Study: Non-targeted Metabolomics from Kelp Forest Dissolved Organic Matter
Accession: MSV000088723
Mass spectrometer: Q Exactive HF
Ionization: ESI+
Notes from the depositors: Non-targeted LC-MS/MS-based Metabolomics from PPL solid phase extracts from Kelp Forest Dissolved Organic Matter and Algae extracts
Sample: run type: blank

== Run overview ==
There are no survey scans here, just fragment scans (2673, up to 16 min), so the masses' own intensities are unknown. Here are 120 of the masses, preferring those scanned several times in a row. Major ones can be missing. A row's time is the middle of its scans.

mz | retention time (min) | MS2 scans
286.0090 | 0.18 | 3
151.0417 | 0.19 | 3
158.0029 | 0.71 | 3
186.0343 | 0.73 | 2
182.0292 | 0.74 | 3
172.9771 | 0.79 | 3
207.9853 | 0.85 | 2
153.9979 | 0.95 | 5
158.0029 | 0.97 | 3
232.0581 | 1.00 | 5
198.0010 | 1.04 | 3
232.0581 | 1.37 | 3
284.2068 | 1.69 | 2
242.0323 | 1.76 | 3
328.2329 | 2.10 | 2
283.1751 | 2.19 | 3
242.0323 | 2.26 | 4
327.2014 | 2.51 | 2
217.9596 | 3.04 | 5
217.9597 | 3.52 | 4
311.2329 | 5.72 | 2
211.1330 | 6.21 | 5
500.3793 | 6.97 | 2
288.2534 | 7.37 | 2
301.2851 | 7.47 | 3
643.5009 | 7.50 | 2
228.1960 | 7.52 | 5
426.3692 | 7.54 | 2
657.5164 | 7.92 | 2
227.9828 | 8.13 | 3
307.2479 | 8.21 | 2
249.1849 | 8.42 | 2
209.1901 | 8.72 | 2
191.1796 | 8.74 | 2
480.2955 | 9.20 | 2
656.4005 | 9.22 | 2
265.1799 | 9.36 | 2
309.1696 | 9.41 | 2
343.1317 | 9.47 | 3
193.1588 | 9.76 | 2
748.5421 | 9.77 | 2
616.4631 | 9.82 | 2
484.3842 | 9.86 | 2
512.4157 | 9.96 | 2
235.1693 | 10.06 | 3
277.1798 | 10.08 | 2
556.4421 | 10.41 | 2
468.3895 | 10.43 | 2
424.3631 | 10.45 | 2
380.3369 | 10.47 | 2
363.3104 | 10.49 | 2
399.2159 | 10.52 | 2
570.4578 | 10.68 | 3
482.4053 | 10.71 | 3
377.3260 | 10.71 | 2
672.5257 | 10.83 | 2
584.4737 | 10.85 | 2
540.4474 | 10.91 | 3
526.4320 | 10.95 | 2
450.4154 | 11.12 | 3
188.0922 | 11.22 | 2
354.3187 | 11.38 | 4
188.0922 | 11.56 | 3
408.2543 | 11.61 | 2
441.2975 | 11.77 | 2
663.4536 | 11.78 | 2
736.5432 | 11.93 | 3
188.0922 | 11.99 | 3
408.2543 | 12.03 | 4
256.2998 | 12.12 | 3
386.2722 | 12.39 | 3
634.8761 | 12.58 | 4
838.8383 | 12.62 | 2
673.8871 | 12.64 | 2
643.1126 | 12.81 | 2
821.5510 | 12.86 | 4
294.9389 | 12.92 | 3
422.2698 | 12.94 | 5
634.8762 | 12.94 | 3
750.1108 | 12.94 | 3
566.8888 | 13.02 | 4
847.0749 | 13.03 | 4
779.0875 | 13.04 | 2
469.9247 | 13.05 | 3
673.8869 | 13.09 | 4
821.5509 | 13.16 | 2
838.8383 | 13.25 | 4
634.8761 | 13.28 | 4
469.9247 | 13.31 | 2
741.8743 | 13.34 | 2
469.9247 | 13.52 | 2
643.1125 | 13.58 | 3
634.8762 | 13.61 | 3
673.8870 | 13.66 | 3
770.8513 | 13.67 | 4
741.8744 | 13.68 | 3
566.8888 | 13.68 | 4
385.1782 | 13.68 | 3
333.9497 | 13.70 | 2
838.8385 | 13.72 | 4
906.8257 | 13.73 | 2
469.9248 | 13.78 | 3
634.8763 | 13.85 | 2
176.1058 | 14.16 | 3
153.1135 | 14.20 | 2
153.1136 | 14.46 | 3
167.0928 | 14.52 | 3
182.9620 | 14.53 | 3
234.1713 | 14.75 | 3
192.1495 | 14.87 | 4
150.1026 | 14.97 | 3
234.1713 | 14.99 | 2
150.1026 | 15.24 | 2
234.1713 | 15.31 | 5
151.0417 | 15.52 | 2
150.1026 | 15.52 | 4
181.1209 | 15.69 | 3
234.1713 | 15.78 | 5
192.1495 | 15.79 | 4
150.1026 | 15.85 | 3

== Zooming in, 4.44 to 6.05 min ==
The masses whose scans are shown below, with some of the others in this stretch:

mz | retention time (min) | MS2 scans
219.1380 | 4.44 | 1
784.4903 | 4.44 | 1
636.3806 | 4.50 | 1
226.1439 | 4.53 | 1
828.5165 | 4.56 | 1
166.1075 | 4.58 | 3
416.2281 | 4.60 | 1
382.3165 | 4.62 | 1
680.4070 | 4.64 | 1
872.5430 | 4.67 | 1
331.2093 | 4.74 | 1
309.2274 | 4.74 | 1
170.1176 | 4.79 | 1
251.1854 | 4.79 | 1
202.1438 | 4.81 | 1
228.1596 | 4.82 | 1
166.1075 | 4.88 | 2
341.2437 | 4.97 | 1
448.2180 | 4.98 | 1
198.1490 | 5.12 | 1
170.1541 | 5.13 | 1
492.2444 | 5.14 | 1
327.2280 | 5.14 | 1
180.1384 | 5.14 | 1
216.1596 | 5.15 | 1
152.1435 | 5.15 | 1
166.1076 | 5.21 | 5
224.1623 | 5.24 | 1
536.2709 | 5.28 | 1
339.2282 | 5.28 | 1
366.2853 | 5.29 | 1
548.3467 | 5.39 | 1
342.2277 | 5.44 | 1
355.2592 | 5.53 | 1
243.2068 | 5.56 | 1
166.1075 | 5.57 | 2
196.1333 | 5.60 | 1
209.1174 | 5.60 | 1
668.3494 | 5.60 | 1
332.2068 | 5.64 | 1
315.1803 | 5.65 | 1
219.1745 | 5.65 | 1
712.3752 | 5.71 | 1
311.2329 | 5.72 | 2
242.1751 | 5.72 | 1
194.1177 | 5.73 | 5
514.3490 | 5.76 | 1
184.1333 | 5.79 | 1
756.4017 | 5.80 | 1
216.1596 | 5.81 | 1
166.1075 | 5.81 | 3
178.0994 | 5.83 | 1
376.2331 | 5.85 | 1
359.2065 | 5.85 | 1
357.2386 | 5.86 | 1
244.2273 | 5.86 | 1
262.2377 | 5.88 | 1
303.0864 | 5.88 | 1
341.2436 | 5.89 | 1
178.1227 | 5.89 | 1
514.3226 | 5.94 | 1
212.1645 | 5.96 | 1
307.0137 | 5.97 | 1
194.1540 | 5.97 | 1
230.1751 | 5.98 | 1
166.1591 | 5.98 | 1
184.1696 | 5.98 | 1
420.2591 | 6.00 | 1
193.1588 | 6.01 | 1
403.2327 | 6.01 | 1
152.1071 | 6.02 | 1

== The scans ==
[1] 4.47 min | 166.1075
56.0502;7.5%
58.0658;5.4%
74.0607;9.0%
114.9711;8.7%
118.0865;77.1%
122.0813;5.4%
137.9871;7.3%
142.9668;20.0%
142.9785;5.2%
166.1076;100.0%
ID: Ion formula C6H16NO4+; adduct and structure open.
Peak assignments: 166.1076 = C6H16NO4+ (precursor); 122.0813 = C4H12NO3+; 118.0865 = C5H12NO2+; 74.0607 = C3H8NO+; 58.0658 = C3H8N+; 56.0502 = C3H6N+
Candidates for C6H15NO4 [M+H]+, with the chance of each: 45% 2-hydroxy-N,N-bis(2-hydroxyethyl)ethanamine oxide, [O-][N+](CCO)(CCO)CCO; 55% something else

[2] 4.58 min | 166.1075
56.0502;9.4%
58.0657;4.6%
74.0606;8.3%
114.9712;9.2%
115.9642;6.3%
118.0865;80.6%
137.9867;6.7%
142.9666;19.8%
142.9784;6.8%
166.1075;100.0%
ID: Ion formula C6H16NO4+; adduct and structure open.
Peak assignments: 166.1075 = C6H16NO4+ (precursor); 118.0865 = C5H12NO2+; 74.0606 = C3H8NO+; 58.0657 = C3H8N+; 56.0502 = C3H6N+
Candidates for C6H15NO4 [M+H]+, with the chance of each: 45% 2-hydroxy-N,N-bis(2-hydroxyethyl)ethanamine oxide, [O-][N+](CCO)(CCO)CCO; 55% something else

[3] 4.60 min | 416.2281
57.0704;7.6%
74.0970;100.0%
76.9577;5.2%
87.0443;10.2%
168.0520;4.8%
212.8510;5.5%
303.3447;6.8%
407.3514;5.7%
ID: Ion formula probably C20H34NO8+.
Peak assignments: 87.0443 = C4H7O2+; 74.0970 = C4H12N+; 57.0704 = C4H9+

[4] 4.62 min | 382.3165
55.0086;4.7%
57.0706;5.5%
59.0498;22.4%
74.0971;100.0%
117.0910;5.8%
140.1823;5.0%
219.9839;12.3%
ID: Low-mass fragments fit 117.0910 C6H13O2+, 74.0971 C4H12N+, 59.0498 C3H7O+. No formula scored well. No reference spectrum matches.

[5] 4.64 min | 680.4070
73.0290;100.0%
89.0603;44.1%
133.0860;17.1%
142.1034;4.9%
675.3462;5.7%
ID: C29H62NO16+; most likely C29H58O16 as [M+NH4]+. No structure assigned. This scan alone may not settle the call.
Peak assignments: 133.0860 = C6H13O3+; 89.0603 = C4H9O2+; 73.0290 = C3H5O2+
Candidates for C29H58O16 [M+NH4]+, with the chance of each: 14% O=COCCOCCOCCOCCOCCOCCOCCOCCOCCOCCOCCOCCOCCOCCO (in silico); 6% O=C(O)CCOCCOCCOCCOCCOCCOCCOCCOCCOCCOCCOCCOCCOCCO; 3% COC(=O)COCCOCCOCCOCCOCCOCCOCCOCCOCCOCCOCCOCCOCCO; 77% something else

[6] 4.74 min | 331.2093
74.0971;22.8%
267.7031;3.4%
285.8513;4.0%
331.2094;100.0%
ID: Ion formula C15H32NaO6+; adduct and structure open. Another ion of the same compound would help confirm this.

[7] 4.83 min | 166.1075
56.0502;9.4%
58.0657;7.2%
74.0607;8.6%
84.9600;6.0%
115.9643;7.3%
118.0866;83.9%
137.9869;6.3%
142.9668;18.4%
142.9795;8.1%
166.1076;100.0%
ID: Ion formula C6H16NO4+; adduct and structure open.
Peak assignments: 166.1076 = C6H16NO4+ (precursor); 118.0866 = C5H12NO2+; 74.0607 = C3H8NO+; 58.0657 = C3H8N+; 56.0502 = C3H6N+
Candidates for C6H15NO4 [M+H]+, with the chance of each: 45% 2-hydroxy-N,N-bis(2-hydroxyethyl)ethanamine oxide, [O-][N+](CCO)(CCO)CCO; 55% something else

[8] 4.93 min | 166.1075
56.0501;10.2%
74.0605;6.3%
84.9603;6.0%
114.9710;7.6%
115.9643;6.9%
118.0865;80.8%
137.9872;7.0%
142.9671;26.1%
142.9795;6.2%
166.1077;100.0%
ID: Ion formula C6H16NO4+; adduct and structure open.
Peak assignments: 166.1077 = C6H16NO4+ (precursor); 118.0865 = C5H12NO2+; 74.0605 = C3H8NO+; 56.0501 = C3H6N+
Candidates for C6H15NO4 [M+H]+, with the chance of each: 45% 2-hydroxy-N,N-bis(2-hydroxyethyl)ethanamine oxide, [O-][N+](CCO)(CCO)CCO; 55% something else

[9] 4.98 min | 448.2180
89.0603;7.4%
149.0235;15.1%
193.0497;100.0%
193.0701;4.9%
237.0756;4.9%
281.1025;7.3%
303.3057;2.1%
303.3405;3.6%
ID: Tentatively O=C(OCCOCCOCCO)c1ccc(C(=O)OCCOCCOCCO)cc1 or a related isomer (C20H30O10, [M+NH4]+).
Peak assignments: 237.0756 = C12H13O5+; 193.0497 = C10H9O4+; 149.0235 = C8H5O3+; 89.0603 = C4H9O2+
Candidates for C20H30O10 [M+NH4]+, with the chance of each: 18% O=C(OCCOCCOCCO)c1ccc(C(=O)OCCOCCOCCO)cc1; 15% O=C(OCCOCCOCCO)c1ccccc1C(=O)OCCOCCOCCO; 67% something else

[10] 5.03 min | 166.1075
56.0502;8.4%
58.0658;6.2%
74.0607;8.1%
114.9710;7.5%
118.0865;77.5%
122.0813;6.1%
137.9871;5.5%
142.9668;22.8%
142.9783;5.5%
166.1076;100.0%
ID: Ion formula C6H16NO4+; adduct and structure open.
Peak assignments: 166.1076 = C6H16NO4+ (precursor); 122.0813 = C4H12NO3+; 118.0865 = C5H12NO2+; 74.0607 = C3H8NO+; 58.0658 = C3H8N+; 56.0502 = C3H6N+
Candidates for C6H15NO4 [M+H]+, with the chance of each: 45% 2-hydroxy-N,N-bis(2-hydroxyethyl)ethanamine oxide, [O-][N+](CCO)(CCO)CCO; 55% something else

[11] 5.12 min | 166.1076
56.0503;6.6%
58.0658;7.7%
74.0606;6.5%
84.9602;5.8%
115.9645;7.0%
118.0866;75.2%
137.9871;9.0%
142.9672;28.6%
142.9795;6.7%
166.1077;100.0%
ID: Ion formula C6H16NO4+; adduct and structure open.
Peak assignments: 166.1077 = C6H16NO4+ (precursor); 118.0866 = C5H12NO2+; 74.0606 = C3H8NO+; 58.0658 = C3H8N+; 56.0503 = C3H6N+
Candidates for C6H15NO4 [M+H]+, with the chance of each: 45% 2-hydroxy-N,N-bis(2-hydroxyethyl)ethanamine oxide, [O-][N+](CCO)(CCO)CCO; 55% something else

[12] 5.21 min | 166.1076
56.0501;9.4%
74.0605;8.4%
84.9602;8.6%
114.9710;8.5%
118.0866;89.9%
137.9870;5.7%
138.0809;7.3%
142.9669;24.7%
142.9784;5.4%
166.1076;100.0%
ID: Ion formula C6H16NO4+; adduct and structure open.
Peak assignments: 166.1076 = C6H16NO4+ (precursor); 118.0866 = C5H12NO2+; 74.0605 = C3H8NO+; 56.0501 = C3H6N+
Candidates for C6H15NO4 [M+H]+, with the chance of each: 45% 2-hydroxy-N,N-bis(2-hydroxyethyl)ethanamine oxide, [O-][N+](CCO)(CCO)CCO; 55% something else

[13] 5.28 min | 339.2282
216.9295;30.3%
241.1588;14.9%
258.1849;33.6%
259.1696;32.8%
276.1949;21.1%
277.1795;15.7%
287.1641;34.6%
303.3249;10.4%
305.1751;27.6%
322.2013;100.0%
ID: Ion formula C18H31N2O4+; adduct and structure open.

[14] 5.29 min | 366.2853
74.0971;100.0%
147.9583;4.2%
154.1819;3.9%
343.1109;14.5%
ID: Ion formula probably C18H40NO6+.

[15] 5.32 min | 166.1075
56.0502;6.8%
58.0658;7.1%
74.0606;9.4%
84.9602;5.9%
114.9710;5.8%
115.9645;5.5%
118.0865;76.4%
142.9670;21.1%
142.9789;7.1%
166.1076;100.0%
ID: Ion formula C6H16NO4+; adduct and structure open.
Peak assignments: 166.1076 = C6H16NO4+ (precursor); 118.0865 = C5H12NO2+; 74.0606 = C3H8NO+; 58.0658 = C3H8N+; 56.0502 = C3H6N+
Candidates for C6H15NO4 [M+H]+, with the chance of each: 45% 2-hydroxy-N,N-bis(2-hydroxyethyl)ethanamine oxide, [O-][N+](CCO)(CCO)CCO; 55% something else

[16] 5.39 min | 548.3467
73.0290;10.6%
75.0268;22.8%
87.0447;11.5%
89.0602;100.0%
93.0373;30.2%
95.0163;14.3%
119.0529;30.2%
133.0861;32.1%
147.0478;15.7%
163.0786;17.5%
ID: Low-mass fragments fit 133.0861 C6H13O3+, 89.0602 C4H9O2+, 87.0447 C4H7O2+, 73.0290 C3H5O2+. Commonly read as 133.0861 (polyethylene glycol unit), 89.0602 (polyethylene glycol unit), though other structures fit. No formula scored well. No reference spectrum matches.

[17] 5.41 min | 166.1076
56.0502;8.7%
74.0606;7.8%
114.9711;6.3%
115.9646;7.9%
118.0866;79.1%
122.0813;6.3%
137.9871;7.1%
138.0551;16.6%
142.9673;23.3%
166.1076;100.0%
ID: Ion formula C6H16NO4+; adduct and structure open.
Peak assignments: 166.1076 = C6H16NO4+ (precursor); 122.0813 = C4H12NO3+; 118.0866 = C5H12NO2+; 74.0606 = C3H8NO+; 56.0502 = C3H6N+
Candidates for C6H15NO4 [M+H]+, with the chance of each: 45% 2-hydroxy-N,N-bis(2-hydroxyethyl)ethanamine oxide, [O-][N+](CCO)(CCO)CCO; 55% something else

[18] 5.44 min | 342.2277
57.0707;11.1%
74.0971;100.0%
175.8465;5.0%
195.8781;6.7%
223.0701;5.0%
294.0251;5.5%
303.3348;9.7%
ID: Ion formula probably C18H32NO5+.
Peak assignments: 74.0971 = C4H12N+; 57.0707 = C4H9+

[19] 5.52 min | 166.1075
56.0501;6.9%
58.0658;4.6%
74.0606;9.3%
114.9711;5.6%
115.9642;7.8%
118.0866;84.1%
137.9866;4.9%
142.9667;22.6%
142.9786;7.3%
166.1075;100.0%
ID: Ion formula C6H16NO4+; adduct and structure open.
Peak assignments: 166.1075 = C6H16NO4+ (precursor); 118.0866 = C5H12NO2+; 74.0606 = C3H8NO+; 58.0658 = C3H8N+; 56.0501 = C3H6N+
Candidates for C6H15NO4 [M+H]+, with the chance of each: 48% 2-hydroxy-N,N-bis(2-hydroxyethyl)ethanamine oxide, [O-][N+](CCO)(CCO)CCO; 52% something else

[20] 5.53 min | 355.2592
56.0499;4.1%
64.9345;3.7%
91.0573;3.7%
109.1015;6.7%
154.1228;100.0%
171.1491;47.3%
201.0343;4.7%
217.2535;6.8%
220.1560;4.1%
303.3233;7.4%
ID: Ion formula probably C19H35N2O4+.
Peak assignments: 171.1491 = C9H19N2O+; 154.1228 = C9H16NO+; 109.1015 = C8H13+; 56.0499 = C3H6N+

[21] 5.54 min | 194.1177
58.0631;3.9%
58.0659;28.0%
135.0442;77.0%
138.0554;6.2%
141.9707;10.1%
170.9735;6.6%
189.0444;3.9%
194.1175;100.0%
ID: C11H16NO2+; most likely C11H15NO2 as [M+H]+. No structure assigned.
Peak assignments: 194.1175 = C11H16NO2+ (precursor); 138.0554 = C7H8NO2+; 135.0442 = C8H7O2+; 58.0659 = C3H8N+
Candidates for C11H15NO2 [M+H]+, with the chance of each: 14% pentyl pyridine-4-carboxylate, CCCCCOC(=O)c1ccncc1; 86% something else

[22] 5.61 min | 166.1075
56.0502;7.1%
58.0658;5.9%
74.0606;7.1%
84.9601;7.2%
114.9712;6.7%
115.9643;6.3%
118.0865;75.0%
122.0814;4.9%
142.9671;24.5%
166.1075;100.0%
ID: Ion formula C6H16NO4+; adduct and structure open.
Peak assignments: 166.1075 = C6H16NO4+ (precursor); 122.0814 = C4H12NO3+; 118.0865 = C5H12NO2+; 74.0606 = C3H8NO+; 58.0658 = C3H8N+; 56.0502 = C3H6N+
Candidates for C6H15NO4 [M+H]+, with the chance of each: 45% 2-hydroxy-N,N-bis(2-hydroxyethyl)ethanamine oxide, [O-][N+](CCO)(CCO)CCO; 55% something else

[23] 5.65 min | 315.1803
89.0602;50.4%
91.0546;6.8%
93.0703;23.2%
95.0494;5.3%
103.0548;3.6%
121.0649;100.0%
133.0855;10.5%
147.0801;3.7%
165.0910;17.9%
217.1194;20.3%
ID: [M+H]+ of C16H26O6, probably 2-[2-[2-[2-(2-phenoxyethoxy)ethoxy]ethoxy]ethoxy]ethanol, OCCOCCOCCOCCOCCOc1ccccc1. Likely class: Phenol ethers.
Peak assignments: 165.0910 = C10H13O2+ from *CCOCCOc1ccccc1; 133.0855 = C6H13O3+ from *CCOCCOCCO; 121.0649 = C8H9O+ from *CCOc1ccccc1; 95.0494 = C6H7O+ from *Oc1ccccc1; 93.0703 = C7H9+; 91.0546 = C7H7+; 89.0602 = C4H9O2+ from *CCOCCO
Candidates for C16H26O6 [M+H]+, with the chance of each: 72% 2-[2-[2-[2-(2-phenoxyethoxy)ethoxy]ethoxy]ethoxy]ethanol, OCCOCCOCCOCCOCCOc1ccccc1; 28% something else

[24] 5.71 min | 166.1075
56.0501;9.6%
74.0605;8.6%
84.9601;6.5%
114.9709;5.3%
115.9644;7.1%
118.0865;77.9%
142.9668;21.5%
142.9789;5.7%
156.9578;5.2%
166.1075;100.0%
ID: Ion formula C6H16NO4+; adduct and structure open.
Peak assignments: 166.1075 = C6H16NO4+ (precursor); 118.0865 = C5H12NO2+; 74.0605 = C3H8NO+; 56.0501 = C3H6N+
Candidates for C6H15NO4 [M+H]+, with the chance of each: 48% 2-hydroxy-N,N-bis(2-hydroxyethyl)ethanamine oxide, [O-][N+](CCO)(CCO)CCO; 52% something else

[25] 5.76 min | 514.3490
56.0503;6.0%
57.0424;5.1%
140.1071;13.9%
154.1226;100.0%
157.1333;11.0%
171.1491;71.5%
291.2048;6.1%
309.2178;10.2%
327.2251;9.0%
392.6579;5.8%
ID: Low-mass fragments fit 154.1226 C9H16NO+, 140.1071 C8H14NO+. No formula scored well. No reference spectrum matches.

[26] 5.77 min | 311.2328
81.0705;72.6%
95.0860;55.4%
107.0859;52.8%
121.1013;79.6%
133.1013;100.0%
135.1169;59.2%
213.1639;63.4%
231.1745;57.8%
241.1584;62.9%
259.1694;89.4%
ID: Tentative formulas, best first: C17H31N2O3+ 0.54. The first would be C17H30N2O3 as [M+H]+. Assuming C17H31N2O3+: assigned ions: 231.1745 C16H23O+, 213.1639 C16H21+, 135.1169 C10H15+, 133.1013 C10H13+, 121.1013 C9H13+, 107.0859 C8H11+, 95.0860 C7H11+, 81.0705 C6H9+. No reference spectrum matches.

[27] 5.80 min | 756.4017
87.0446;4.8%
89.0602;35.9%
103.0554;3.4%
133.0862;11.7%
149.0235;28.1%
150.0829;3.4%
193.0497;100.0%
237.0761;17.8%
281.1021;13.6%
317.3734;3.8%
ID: Ion formula probably C34H62NO17+.
Peak assignments: 281.1021 = C14H17O6+; 237.0761 = C12H13O5+; 193.0497 = C10H9O4+; 149.0235 = C8H5O3+; 133.0862 = C6H13O3+; 89.0602 = C4H9O2+; 87.0446 = C4H7O2+

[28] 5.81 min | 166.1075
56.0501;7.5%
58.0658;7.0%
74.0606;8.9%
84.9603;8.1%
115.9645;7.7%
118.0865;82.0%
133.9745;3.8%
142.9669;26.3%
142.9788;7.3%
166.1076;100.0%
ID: Ion formula C6H16NO4+; adduct and structure open.
Peak assignments: 166.1076 = C6H16NO4+ (precursor); 118.0865 = C5H12NO2+; 74.0606 = C3H8NO+; 58.0658 = C3H8N+; 56.0501 = C3H6N+
Candidates for C6H15NO4 [M+H]+, with the chance of each: 48% 2-hydroxy-N,N-bis(2-hydroxyethyl)ethanamine oxide, [O-][N+](CCO)(CCO)CCO; 52% something else

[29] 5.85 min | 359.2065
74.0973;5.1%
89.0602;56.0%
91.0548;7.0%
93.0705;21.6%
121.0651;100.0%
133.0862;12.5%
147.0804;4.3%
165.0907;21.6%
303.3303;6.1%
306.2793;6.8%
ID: [M+H]+ of C18H30O7; best candidate, uncertain: OCCOCCOCCOCCOCCOCCOc1ccccc1.
Peak assignments: 165.0907 = C10H13O2+; 147.0804 = C10H11O+; 133.0862 = C6H13O3+; 121.0651 = C8H9O+; 93.0705 = C7H9+; 91.0548 = C7H7+; 89.0602 = C4H9O2+
Candidates for C18H30O7 [M+H]+, with the chance of each: 68% OCCOCCOCCOCCOCCOCCOc1ccccc1; 32% something else

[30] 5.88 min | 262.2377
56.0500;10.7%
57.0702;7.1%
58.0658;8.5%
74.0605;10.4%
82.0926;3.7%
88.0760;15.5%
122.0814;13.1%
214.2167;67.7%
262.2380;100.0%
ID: Ion formula C14H32NO3+; adduct and structure open.
Peak assignments: 262.2380 = C14H32NO3+ (precursor); 214.2167 = C13H28NO+; 122.0814 = C4H12NO3+; 88.0760 = C4H10NO+; 74.0605 = C3H8NO+; 58.0658 = C3H8N+; 57.0702 = C4H9+; 56.0500 = C3H6N+

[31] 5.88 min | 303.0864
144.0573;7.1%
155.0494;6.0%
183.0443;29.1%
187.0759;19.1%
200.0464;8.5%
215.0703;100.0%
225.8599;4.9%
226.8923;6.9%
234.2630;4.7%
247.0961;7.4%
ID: [M+H]+ of C16H14O6, probably COc1cc(C=O)cc(-c2cc(C=O)cc(OC)c2O)c1O.
Peak assignments: 215.0703 = C13H11O3+; 187.0759 = C12H11O2+; 183.0443 = C12H7O2+; 155.0494 = C11H7O+
Candidates for C16H14O6 [M+H]+, with the chance of each: 70% COc1cc(C=O)cc(-c2cc(C=O)cc(OC)c2O)c1O; 30% something else

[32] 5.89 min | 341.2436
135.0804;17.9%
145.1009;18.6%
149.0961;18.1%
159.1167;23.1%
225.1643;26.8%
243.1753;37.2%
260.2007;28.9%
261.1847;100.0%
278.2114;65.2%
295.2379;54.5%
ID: Ion formula C18H33N2O4+; adduct and structure open.
Peak assignments: 295.2379 = C17H31N2O2+; 278.2114 = C17H28NO2+; 261.1847 = C17H25O2+; 260.2007 = C17H26NO+; 243.1753 = C17H23O+; 225.1643 = C17H21+; 159.1167 = C12H15+; 149.0961 = C10H13O+; 145.1009 = C11H13+; 135.0804 = C9H11O+

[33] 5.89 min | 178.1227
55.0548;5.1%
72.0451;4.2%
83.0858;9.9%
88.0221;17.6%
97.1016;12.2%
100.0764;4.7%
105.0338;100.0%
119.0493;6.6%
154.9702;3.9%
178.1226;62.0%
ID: Ion formula C11H16NO+; adduct and structure open.
Peak assignments: 178.1226 = C11H16NO+ (precursor); 119.0493 = C8H7O+; 105.0338 = C7H5O+; 100.0764 = C5H10NO+; 97.1016 = C7H13+; 83.0858 = C6H11+; 72.0451 = C3H6NO+; 55.0548 = C4H7+

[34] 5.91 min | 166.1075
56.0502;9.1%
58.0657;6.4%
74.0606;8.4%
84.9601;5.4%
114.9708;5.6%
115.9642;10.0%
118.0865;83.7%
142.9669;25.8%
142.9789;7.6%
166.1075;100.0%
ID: Ion formula C6H16NO4+; adduct and structure open.
Peak assignments: 166.1075 = C6H16NO4+ (precursor); 118.0865 = C5H12NO2+; 74.0606 = C3H8NO+; 58.0657 = C3H8N+; 56.0502 = C3H6N+
Candidates for C6H15NO4 [M+H]+, with the chance of each: 48% 2-hydroxy-N,N-bis(2-hydroxyethyl)ethanamine oxide, [O-][N+](CCO)(CCO)CCO; 52% something else

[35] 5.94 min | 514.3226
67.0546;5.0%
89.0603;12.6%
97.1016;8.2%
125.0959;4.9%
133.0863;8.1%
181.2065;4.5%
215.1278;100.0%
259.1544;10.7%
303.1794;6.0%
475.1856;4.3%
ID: C23H48NO11+; most likely C23H44O11 as [M+NH4]+. No structure assigned.
Peak assignments: 259.1544 = C13H23O5+; 215.1278 = C11H19O4+; 133.0863 = C6H13O3+; 125.0959 = C8H13O+; 97.1016 = C7H13+; 89.0603 = C4H9O2+; 67.0546 = C5H7+
Candidates for C23H44O11 [M+NH4]+, with the chance of each: 15% O=C(O)CCCCCCCC(=O)OCCOCCOCCOCCOCCOCCOCCO (in silico); 7% O=C(CCCCCCCC(=O)OCCOCCOCCOCCO)OCCOCCOCCO (in silico); 78% something else

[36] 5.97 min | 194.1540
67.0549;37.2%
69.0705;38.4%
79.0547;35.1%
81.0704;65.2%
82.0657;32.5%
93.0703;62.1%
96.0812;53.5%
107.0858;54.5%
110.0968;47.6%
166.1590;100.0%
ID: Ion formula C12H20NO+; adduct and structure open.
Peak assignments: 166.1590 = C11H20N+; 110.0968 = C7H12N+; 107.0858 = C8H11+; 96.0812 = C6H10N+; 93.0703 = C7H9+; 82.0657 = C5H8N+; 81.0704 = C6H9+; 79.0547 = C6H7+; 69.0705 = C5H9+; 67.0549 = C5H7+

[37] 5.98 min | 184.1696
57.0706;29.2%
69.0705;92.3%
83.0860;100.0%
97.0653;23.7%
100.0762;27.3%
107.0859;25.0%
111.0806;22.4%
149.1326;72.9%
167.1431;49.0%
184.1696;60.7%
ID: Ion formula C11H22NO+; adduct and structure open.
Peak assignments: 184.1696 = C11H22NO+ (precursor); 167.1431 = C11H19O+; 149.1326 = C11H17+; 111.0806 = C7H11O+; 107.0859 = C8H11+; 100.0762 = C5H10NO+; 97.0653 = C6H9O+; 83.0860 = C6H11+; 69.0705 = C5H9+; 57.0706 = C4H9+

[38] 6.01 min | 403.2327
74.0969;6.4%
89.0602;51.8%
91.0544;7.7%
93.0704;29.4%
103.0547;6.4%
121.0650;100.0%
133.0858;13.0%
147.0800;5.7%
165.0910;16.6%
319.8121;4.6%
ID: [M+H]+ of C20H34O8, probably OCCOCCOCCOCCOCCOCCOCCOc1ccccc1.
Peak assignments: 165.0910 = C10H13O2+ from *CCOCCOc1ccccc1; 147.0800 = C10H11O+; 133.0858 = C6H13O3+ from *CCOCCOCCO; 121.0650 = C8H9O+ from *CCOc1ccccc1; 103.0547 = C8H7+; 93.0704 = C7H9+; 91.0544 = C7H7+; 89.0602 = C4H9O2+ from *CCOCCO
Candidates for C20H34O8 [M+H]+, with the chance of each: 71% OCCOCCOCCOCCOCCOCCOCCOc1ccccc1; 29% something else

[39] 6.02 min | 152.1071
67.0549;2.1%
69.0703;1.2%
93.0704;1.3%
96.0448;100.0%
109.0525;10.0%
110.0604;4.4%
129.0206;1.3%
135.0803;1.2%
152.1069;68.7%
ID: Ion formula C9H14NO+; adduct and structure open.
Peak assignments: 152.1069 = C9H14NO+ (precursor); 110.0604 = C6H8NO+; 109.0525 = C6H7NO+•; 96.0448 = C5H6NO+

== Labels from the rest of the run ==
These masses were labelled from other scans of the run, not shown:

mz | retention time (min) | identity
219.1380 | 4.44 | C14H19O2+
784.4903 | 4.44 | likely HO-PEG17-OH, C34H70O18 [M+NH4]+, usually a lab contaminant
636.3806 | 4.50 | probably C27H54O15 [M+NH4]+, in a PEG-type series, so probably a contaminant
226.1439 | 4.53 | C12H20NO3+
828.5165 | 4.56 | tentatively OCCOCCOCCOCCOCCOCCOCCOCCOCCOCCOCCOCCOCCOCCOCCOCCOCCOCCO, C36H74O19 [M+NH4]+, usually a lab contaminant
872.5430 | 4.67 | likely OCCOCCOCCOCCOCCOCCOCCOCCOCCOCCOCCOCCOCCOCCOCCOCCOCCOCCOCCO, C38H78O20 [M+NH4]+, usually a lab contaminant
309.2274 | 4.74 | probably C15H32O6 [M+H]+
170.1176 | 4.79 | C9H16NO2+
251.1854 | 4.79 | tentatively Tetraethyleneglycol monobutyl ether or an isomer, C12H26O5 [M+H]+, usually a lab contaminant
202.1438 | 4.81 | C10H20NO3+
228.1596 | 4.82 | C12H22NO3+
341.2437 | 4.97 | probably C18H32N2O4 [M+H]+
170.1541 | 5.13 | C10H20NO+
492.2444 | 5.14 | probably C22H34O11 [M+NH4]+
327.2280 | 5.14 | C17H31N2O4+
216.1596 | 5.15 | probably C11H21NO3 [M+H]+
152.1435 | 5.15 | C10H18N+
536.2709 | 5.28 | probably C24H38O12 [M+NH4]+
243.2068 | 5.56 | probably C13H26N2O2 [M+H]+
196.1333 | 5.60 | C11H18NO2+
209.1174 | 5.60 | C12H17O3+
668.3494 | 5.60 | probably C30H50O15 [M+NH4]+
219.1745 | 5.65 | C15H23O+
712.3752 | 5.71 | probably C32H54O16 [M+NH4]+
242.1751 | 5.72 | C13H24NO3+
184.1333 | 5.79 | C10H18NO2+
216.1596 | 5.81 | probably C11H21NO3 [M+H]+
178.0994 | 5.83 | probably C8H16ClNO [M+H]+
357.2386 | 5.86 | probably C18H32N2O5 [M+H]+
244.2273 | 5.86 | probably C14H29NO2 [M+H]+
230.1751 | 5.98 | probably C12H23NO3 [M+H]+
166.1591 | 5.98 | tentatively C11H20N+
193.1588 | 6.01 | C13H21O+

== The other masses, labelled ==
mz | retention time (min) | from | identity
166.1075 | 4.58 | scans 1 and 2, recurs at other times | C6H16NO4+ (perhaps background, or a peak's tail)
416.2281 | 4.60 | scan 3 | tentatively C20H34NO8+
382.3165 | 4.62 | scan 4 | unlabelled
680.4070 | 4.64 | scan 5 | probably C29H58O16 [M+NH4]+, in a PEG-type series, so probably a contaminant
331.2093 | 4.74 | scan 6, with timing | probably [M+Na]+ of the molecule that gives 309.2274 (C15H32O6)
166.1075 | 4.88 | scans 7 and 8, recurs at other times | C6H16NO4+ (perhaps background, or a peak's tail)
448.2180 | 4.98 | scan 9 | tentatively O=C(OCCOCCOCCO)c1ccc(C(=O)OCCOCCOCCO)cc1 or an isomer, C20H30O10 [M+NH4]+, usually a lab contaminant
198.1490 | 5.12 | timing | probably [M+H-H2O]+ of the molecule that gives 216.1596 (C11H21NO3)
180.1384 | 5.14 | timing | probably [M+H-2H2O]+ of the molecule that gives 216.1596 (C11H21NO3)
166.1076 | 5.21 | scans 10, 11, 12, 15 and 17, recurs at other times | C6H16NO4+ (perhaps background, or a peak's tail)
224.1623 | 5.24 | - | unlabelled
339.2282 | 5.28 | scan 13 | probably C18H31N2O4+
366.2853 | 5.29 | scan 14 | tentatively C18H40NO6+
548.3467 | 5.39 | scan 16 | unlabelled
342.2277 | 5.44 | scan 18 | tentatively C18H32NO5+
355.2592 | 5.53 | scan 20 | tentatively C19H35N2O4+
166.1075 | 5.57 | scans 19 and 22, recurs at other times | C6H16NO4+ (perhaps background, or a peak's tail)
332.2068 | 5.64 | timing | probably [M+NH4]+ of the molecule that gives 315.1803 (C16H26O6), usually a lab contaminant
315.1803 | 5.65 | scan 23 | likely 2-[2-[2-[2-(2-phenoxyethoxy)ethoxy]ethoxy]ethoxy]ethanol, C16H26O6 [M+H]+, usually a lab contaminant
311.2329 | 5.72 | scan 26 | unlabelled
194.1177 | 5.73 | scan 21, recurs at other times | probably C11H15NO2 [M+H]+ (perhaps background, or a peak's tail)
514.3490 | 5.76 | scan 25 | unlabelled
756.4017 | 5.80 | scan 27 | tentatively C34H62NO17+
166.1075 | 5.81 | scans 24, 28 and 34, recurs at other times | C6H16NO4+ (perhaps background, or a peak's tail)
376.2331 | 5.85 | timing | probably [M+NH4]+ of the molecule that gives 359.2065 (tentatively OCCOCCOCCOCCOCCOCCOc1ccccc1), usually a lab contaminant
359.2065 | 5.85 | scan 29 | tentatively OCCOCCOCCOCCOCCOCCOc1ccccc1, C18H30O7 [M+H]+, usually a lab contaminant
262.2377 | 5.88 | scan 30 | C14H32NO3+
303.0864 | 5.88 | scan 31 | likely COc1cc(C=O)cc(-c2cc(C=O)cc(OC)c2O)c1O, C16H14O6 [M+H]+
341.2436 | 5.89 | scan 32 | C18H33N2O4+
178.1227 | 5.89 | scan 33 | C11H16NO+
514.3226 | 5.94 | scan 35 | probably C23H44O11 [M+NH4]+
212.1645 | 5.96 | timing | probably [M+H-H2O]+ of the molecule that gives 230.1751 (C12H23NO3)
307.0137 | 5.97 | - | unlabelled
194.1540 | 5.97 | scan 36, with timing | probably [M+H-2H2O]+ of the molecule that gives 230.1751 (C12H23NO3)
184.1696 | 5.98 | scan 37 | C11H22NO+
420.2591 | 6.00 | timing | probably [M+NH4]+ of the molecule that gives 403.2327 (likely OCCOCCOCCOCCOCCOCCOCCOc1ccccc1), usually a lab contaminant
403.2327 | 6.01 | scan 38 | likely OCCOCCOCCOCCOCCOCCOCCOc1ccccc1, C20H34O8 [M+H]+, usually a lab contaminant
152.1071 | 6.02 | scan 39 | C9H14NO+

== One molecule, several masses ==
- At 4.74 min, 2 masses probably come from one molecule, C15H32O6: 309.2274 [M+H]+ and 331.2093 [M+Na]+.
- At 5.15 min, 3 masses probably come from one molecule, C11H21NO3: 216.1596 [M+H]+, 198.1490 [M+H-H2O]+ and 180.1384 [M+H-2H2O]+.
- At 5.65 min, 2 masses probably come from one molecule, likely 2-[2-[2-[2-(2-phenoxyethoxy)ethoxy]ethoxy]ethoxy]ethanol (C16H26O6), usually a lab contaminant: 315.1803 [M+H]+ and 332.2068 [M+NH4]+.
- At 5.85 min, 2 masses probably come from one molecule, tentatively OCCOCCOCCOCCOCCOCCOc1ccccc1 (C18H30O7), usually a lab contaminant: 359.2065 [M+H]+ and 376.2331 [M+NH4]+.
- At 5.98 min, 3 masses probably come from one molecule, C12H23NO3: 230.1751 [M+H]+, 212.1645 [M+H-H2O]+ and 194.1540 [M+H-2H2O]+.
- At 6.01 min, 2 masses probably come from one molecule, likely OCCOCCOCCOCCOCCOCCOCCOc1ccccc1 (C20H34O8), usually a lab contaminant: 403.2327 [M+H]+ and 420.2591 [M+NH4]+.